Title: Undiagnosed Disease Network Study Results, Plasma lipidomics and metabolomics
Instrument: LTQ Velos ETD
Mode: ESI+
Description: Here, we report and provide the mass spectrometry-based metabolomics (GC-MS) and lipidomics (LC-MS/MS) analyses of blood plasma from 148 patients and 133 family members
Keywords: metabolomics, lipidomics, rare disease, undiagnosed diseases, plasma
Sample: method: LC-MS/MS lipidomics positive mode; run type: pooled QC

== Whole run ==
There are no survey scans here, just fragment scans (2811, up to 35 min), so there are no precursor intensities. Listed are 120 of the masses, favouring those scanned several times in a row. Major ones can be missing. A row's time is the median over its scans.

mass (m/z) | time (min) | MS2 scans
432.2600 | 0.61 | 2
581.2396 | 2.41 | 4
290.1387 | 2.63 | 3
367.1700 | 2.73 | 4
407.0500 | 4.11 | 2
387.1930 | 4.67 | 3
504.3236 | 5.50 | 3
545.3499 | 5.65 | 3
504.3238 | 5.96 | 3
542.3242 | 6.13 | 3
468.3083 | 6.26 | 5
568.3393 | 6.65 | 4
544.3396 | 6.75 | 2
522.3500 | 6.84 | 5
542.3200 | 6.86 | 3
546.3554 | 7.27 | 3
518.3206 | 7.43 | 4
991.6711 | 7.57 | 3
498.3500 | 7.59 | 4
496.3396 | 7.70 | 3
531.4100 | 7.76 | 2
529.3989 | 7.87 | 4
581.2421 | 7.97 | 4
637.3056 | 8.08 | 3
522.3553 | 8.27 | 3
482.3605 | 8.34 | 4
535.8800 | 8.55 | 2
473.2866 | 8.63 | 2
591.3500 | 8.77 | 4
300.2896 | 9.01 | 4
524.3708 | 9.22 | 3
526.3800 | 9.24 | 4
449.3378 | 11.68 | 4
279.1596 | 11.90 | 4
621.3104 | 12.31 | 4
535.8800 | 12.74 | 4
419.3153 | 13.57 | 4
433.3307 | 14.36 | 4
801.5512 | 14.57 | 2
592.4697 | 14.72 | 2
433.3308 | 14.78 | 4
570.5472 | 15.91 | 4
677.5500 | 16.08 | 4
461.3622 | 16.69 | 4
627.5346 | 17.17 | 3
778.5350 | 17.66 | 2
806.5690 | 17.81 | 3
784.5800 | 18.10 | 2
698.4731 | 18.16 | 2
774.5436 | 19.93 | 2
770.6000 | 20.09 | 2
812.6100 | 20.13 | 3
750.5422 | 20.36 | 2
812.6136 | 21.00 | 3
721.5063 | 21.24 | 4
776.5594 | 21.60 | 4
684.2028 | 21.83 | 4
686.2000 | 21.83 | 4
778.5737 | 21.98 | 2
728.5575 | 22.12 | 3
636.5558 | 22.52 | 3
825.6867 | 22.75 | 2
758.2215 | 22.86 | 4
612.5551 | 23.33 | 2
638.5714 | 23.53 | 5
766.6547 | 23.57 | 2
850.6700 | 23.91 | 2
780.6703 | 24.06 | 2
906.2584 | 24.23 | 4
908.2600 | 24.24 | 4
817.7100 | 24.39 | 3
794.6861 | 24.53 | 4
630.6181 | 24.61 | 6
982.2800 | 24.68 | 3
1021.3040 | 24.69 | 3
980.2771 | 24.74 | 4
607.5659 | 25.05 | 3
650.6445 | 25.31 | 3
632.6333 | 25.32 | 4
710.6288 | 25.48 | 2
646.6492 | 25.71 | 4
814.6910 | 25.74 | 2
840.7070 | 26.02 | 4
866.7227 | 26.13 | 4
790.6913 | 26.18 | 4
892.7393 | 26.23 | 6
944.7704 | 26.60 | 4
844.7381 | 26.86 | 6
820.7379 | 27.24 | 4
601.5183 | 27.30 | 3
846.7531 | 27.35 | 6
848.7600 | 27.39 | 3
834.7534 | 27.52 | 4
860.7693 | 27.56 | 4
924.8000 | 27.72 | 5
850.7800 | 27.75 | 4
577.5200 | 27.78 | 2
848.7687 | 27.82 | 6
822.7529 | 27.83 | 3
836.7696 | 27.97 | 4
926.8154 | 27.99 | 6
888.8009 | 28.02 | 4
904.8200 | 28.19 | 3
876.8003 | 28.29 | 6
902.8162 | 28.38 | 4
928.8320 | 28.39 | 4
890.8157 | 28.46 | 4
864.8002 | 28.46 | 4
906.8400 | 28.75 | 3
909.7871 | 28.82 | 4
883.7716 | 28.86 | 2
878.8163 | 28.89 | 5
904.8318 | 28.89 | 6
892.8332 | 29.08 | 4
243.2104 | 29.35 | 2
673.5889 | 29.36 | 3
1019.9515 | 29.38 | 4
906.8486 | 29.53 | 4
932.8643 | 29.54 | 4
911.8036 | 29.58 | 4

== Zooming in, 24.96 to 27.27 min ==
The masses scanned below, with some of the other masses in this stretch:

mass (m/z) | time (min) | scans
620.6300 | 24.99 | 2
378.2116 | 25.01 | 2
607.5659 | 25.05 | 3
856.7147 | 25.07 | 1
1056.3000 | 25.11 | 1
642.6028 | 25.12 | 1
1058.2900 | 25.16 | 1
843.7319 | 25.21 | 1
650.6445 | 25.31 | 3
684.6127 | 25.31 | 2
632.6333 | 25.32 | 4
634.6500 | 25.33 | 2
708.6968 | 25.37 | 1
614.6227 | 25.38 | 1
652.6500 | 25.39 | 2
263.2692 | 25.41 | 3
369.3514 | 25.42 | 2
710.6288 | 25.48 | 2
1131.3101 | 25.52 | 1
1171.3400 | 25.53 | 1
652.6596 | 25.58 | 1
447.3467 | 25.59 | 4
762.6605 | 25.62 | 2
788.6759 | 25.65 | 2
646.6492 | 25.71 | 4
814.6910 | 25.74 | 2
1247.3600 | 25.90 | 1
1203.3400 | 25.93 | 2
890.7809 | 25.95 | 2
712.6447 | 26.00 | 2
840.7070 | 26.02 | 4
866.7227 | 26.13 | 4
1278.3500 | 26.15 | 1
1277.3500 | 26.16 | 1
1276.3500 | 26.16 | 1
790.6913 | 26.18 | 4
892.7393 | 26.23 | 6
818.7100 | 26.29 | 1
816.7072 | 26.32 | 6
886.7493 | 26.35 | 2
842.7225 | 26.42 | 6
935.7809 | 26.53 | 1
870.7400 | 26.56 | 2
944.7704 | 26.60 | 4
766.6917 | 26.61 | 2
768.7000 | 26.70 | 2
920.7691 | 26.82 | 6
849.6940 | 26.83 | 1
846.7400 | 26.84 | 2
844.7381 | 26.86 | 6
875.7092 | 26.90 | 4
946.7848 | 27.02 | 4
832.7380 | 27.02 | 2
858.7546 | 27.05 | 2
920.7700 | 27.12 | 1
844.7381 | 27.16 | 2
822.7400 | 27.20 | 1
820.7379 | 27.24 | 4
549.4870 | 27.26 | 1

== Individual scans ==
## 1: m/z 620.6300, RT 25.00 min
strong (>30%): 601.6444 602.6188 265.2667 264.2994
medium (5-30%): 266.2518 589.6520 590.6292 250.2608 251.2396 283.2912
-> Reads as inorganic or metal-containing ion. This scan alone may not settle the call. (p = 0.77)

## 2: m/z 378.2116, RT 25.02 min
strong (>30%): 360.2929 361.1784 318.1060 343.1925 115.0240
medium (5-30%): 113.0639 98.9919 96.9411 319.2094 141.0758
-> Best ion formula, uncertain: C17H32NO8+. This scan alone may not settle the call.

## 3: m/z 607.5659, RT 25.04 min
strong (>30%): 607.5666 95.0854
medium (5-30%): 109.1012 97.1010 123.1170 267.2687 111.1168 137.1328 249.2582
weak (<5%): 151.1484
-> Fragments: 123.1170 C9H15+, 109.1012 C8H13+, 97.1010 C7H13+, 95.0854 C7H11+. Composition C39H75O4+; not identified further. (p = 1.00) Class: Glycerolipids.

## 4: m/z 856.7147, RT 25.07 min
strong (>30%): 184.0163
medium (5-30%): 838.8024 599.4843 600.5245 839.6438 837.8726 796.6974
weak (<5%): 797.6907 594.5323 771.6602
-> Ion C50H99NO7P+, likely [M+H]+ of C50H98NO7P; structure open. This scan alone may not settle the call. (p = 0.71)

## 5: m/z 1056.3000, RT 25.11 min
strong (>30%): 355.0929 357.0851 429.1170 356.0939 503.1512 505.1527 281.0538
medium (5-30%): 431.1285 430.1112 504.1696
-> Reads as siloxane background ion. This scan alone may not settle the call. (p = 0.91)

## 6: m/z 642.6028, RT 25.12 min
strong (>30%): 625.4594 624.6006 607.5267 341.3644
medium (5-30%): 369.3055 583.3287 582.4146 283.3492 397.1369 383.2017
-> Best ion formula, uncertain: C39H80NO5+.

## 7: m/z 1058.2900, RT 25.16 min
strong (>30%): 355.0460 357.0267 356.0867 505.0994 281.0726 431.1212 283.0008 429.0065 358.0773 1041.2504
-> Reads as siloxane background ion. This scan alone may not settle the call. (p = 0.92)

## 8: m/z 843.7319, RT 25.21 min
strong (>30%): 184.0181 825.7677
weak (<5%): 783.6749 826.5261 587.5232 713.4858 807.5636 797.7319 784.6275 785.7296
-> Composition C49H100N2O6P+; not identified further. This scan alone may not settle the call.

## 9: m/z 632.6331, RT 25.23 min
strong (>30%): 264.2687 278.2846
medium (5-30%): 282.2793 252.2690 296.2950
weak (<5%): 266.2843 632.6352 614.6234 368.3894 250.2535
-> ceramide; Cer 42:1;O2; C42H83NO3; [M+H-H2O]+.

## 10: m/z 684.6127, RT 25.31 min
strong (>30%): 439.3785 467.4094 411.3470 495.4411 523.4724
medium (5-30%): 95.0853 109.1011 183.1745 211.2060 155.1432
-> [M+NH4]+ of TG 38:0, C41H78O6 (rule-based lipid annotation).

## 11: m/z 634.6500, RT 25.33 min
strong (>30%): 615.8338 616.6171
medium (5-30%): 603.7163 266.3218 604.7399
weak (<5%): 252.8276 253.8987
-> Best ion formula, uncertain: C42H84NO2+. This scan alone may not settle the call. Some main peaks are unassigned, so the spectrum may be mixed.

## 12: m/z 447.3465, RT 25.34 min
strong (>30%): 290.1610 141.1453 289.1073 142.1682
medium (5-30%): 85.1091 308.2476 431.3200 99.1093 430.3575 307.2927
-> Best ion formula, uncertain: C28H47O4+. Some main peaks are unassigned, so the spectrum may be mixed.

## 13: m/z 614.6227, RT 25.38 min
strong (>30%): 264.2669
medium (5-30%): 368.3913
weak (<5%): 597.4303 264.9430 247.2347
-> Elutes with scan 9, and together they fit one molecule, C42H83NO3, as [M+H-H2O]+ there and [M+H-2H2O]+ here. So this ion is probably C42H80NO+.

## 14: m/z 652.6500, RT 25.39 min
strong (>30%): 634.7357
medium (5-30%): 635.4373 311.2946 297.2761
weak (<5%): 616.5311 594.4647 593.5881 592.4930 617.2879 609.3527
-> Best ion formula, uncertain: C42H84NO3+. The selected precursor is its M+2 isotope peak.

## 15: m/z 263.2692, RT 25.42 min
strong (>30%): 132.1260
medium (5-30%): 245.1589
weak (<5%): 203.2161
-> Best ion formula, uncertain: C14H35N2O2+. This scan alone may not settle the call. (p = 0.73)

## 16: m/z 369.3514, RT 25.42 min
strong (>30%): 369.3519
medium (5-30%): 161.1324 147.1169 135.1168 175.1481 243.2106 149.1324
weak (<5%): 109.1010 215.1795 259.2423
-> Composition C27H45+; not identified further. (p = 1.00)

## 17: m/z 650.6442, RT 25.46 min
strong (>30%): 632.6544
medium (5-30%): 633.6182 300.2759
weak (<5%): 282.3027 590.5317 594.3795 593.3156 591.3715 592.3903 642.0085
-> This mass peaks at the same time as that of scan 9, and together they fit one molecule, C42H83NO3, as [M+H-H2O]+ there and [M+H]+ here. So this ion is probably C42H84NO3+.

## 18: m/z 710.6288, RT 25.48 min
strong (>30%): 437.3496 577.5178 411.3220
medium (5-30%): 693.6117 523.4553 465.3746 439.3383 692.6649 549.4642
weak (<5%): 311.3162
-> Composition C43H84NO6+; not identified further. This scan alone may not settle the call. (p = 0.98)

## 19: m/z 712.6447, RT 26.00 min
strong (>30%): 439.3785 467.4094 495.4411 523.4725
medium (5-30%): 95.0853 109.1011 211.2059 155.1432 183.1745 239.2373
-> Level 3: TG 40:0 | C43H82O6 | [M+NH4]+.

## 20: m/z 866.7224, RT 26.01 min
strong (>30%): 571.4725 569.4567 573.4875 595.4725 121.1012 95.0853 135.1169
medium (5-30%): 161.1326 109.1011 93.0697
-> Assigned ions: 571.4725 C37H63O4+, 569.4567 C37H61O4+. triacylglycerol; TG 52:7; C55H92O6; [M+NH4]+. Only the total of carbons and double bonds is known.

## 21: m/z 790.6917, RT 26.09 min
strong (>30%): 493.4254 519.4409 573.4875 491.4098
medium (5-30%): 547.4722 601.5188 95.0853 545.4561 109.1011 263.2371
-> [M+NH4]+ of TG 46:3, C49H88O6 (rule-based lipid annotation).

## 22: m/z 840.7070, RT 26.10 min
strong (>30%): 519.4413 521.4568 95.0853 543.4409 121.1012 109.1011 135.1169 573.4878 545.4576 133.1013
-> Fragments: 543.4409 C35H59O4+, 521.4568 C33H61O4+, 519.4413 C33H59O4+, 121.1012 C9H13+, 109.1011 C8H13+, 95.0853 C7H11+. Lipid: TG 50:6 (C53H90O6, [M+NH4]+).

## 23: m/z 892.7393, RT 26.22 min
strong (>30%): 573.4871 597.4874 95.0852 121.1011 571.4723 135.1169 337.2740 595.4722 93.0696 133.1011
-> Level 3: TG 54:8 | C57H94O6 | [M+NH4]+.

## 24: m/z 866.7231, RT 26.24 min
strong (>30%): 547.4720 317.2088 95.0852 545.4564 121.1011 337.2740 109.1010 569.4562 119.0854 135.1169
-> Lipid: TG 52:7 (C55H92O6, [M+NH4]+). Sum composition; the individual chains are not resolved.

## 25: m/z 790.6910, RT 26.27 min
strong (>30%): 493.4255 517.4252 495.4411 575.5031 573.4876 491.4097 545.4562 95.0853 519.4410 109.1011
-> Lipid: TG 46:3 (C49H88O6, [M+NH4]+).

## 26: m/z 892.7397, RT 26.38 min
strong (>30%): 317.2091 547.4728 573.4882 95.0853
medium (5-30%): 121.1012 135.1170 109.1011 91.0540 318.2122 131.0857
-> Fragment formulas: 573.4882 C37H65O4+, 547.4728 C35H63O4+, 95.0853 C7H11+. [M+NH4]+ of TG 54:8, C57H94O6 (rule-based lipid annotation).

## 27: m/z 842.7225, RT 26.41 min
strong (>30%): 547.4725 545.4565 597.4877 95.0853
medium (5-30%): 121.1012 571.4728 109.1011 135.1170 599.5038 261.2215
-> Fragment formulas: 547.4725 C35H63O4+, 545.4565 C35H61O4+. [M+NH4]+ of TG 50:5, C53H92O6 (rule-based lipid annotation).

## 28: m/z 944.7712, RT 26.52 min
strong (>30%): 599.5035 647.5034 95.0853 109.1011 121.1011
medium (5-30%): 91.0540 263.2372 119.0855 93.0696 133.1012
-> [M+NH4]+ of TG 58:10, C61H98O6 (rule-based lipid annotation).

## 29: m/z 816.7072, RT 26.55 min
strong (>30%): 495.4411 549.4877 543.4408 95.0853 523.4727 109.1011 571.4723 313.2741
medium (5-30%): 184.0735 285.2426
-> triacylglycerol; TG 48:4; C51H90O6; [M+NH4]+.

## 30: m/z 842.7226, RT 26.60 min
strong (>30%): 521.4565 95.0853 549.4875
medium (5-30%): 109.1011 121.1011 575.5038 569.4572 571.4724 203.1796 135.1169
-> Assigned product ions: 521.4565 C33H61O4+, 95.0853 C7H11+. [M+NH4]+ of TG 50:5, C53H92O6 (rule-based lipid annotation).

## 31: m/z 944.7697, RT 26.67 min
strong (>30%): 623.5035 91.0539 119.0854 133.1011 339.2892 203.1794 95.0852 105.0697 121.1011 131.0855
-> Lipid: TG 58:10 (C61H98O6, [M+NH4]+). Only the total of carbons and double bonds is known.

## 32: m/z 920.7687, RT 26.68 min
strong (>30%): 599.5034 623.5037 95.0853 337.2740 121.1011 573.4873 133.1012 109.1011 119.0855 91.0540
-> Level 3: TG 56:8 | C59H98O6 | [M+NH4]+.

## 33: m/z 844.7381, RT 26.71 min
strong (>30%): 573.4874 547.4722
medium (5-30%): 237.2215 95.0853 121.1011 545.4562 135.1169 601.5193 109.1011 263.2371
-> triacylglycerol; TG 50:4; C53H94O6; [M+NH4]+.

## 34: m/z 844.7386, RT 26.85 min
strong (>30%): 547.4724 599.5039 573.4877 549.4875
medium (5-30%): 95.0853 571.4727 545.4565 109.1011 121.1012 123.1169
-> Peaks explained: 599.5039 C39H67O4+, 547.4724 C35H63O4+. triacylglycerol; TG 50:4; C53H94O6; [M+NH4]+.

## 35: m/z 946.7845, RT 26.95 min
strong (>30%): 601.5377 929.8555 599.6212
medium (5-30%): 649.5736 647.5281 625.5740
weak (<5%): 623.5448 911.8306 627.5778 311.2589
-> Fragments: 625.5740 C39H77O5+, 601.5377 C36H73O6+. Best ion formula, uncertain: C61H104NO6+.

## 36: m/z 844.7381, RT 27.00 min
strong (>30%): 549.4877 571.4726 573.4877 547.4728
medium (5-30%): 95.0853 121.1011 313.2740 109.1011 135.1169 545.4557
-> [M+NH4]+ of TG 50:4, C53H94O6 (rule-based lipid annotation).

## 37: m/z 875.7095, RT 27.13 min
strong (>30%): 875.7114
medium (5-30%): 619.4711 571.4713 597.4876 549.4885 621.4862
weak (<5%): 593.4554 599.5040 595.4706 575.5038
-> Ion C55H96NaO6+, likely [M+Na]+ of C55H96O6; structure open. (p = 0.96)

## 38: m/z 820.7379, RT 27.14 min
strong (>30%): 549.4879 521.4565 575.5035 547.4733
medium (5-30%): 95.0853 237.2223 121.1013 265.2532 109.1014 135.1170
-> Assigned ions: 575.5035 C37H67O4+, 549.4879 C35H65O4+, 547.4733 C35H63O4+, 521.4565 C33H61O4+. Level 3: TG 48:2 | C51H94O6 | [M+NH4]+. Only the total of carbons and double bonds is known.

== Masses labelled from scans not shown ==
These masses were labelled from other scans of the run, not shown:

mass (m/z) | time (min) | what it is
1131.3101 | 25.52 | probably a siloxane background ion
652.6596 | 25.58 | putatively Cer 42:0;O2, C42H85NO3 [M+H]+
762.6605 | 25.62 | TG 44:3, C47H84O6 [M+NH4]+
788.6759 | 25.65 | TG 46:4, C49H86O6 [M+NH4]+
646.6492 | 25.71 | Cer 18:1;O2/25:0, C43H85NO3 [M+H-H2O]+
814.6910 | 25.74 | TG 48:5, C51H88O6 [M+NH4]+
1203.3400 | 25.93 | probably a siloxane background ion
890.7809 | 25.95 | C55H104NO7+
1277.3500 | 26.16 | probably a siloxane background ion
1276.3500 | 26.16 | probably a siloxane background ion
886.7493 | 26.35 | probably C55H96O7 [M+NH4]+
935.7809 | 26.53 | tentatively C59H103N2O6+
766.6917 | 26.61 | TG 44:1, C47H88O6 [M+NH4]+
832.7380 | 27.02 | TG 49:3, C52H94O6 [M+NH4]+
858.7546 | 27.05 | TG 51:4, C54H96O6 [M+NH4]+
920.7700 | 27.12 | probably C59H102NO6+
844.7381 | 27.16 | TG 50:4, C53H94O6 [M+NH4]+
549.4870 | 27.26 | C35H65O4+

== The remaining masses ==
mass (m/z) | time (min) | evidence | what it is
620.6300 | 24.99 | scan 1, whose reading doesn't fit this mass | unknown
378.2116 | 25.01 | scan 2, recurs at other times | tentatively C17H32NO8+ (perhaps background, or a peak's tail)
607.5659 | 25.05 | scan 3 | C39H75O4+
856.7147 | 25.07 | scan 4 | probably C50H98NO7P [M+H]+
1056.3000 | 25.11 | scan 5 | probably a siloxane background ion
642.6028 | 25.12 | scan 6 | tentatively C39H80NO5+
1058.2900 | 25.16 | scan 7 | probably a siloxane background ion
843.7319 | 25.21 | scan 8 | probably C49H100N2O6P+
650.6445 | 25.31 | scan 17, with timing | probably [M+H]+ of the molecule that gives 632.6333 (Cer 42:1;O2)
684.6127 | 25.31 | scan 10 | TG 38:0, C41H78O6 [M+NH4]+
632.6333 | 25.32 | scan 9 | Cer 42:1;O2, C42H83NO3 [M+H-H2O]+
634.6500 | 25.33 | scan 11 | tentatively C42H84NO2+ (the spectrum may be mixed)
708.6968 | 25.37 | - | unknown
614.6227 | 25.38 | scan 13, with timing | probably [M+H-2H2O]+ of the molecule that gives 632.6333 (Cer 42:1;O2)
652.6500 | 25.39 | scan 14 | perhaps an isotope peak of C42H84NO3+
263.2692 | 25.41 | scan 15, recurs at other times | tentatively C14H35N2O2+ (perhaps background, or a peak's tail)
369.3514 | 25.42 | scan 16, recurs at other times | C27H45+ (perhaps background, or a peak's tail)
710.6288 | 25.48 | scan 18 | probably C43H84NO6+
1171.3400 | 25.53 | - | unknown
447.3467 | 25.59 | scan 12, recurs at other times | tentatively C28H47O4+ (the spectrum may be mixed) (perhaps background, or a peak's tail)
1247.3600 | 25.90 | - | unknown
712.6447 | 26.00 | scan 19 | TG 40:0, C43H82O6 [M+NH4]+
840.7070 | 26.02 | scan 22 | TG 50:6, C53H90O6 [M+NH4]+
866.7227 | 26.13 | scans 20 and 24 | TG 52:7, C55H92O6 [M+NH4]+
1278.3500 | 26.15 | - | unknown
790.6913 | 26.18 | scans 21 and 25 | TG 46:3, C49H88O6 [M+NH4]+
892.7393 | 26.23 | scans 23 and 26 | TG 54:8, C57H94O6 [M+NH4]+
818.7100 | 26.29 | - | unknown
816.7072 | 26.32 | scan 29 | TG 48:4, C51H90O6 [M+NH4]+
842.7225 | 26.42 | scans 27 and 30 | TG 50:5, C53H92O6 [M+NH4]+
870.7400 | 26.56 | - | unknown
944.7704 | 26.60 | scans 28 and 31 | TG 58:10, C61H98O6 [M+NH4]+
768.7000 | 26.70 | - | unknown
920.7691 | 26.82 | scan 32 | TG 56:8, C59H98O6 [M+NH4]+
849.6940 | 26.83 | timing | probably [M+Na]+ of the molecule that gives 844.7381 (TG 50:4)
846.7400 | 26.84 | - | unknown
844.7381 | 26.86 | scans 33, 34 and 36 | TG 50:4, C53H94O6 [M+NH4]+
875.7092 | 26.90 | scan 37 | probably C55H96O6 [M+Na]+
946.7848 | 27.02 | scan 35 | tentatively C61H104NO6+
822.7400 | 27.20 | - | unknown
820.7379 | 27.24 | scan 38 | TG 48:2, C51H94O6 [M+NH4]+

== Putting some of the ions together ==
- At 25.32 min, 3 masses probably come from one molecule, Cer 42:1;O2 (C42H83NO3): 632.6333 [M+H-H2O]+, 650.6445 [M+H]+ and 614.6227 [M+H-2H2O]+.
- At 26.86 min, 2 masses probably come from one molecule, TG 50:4 (C53H94O6): 844.7381 [M+NH4]+ and 849.6940 [M+Na]+.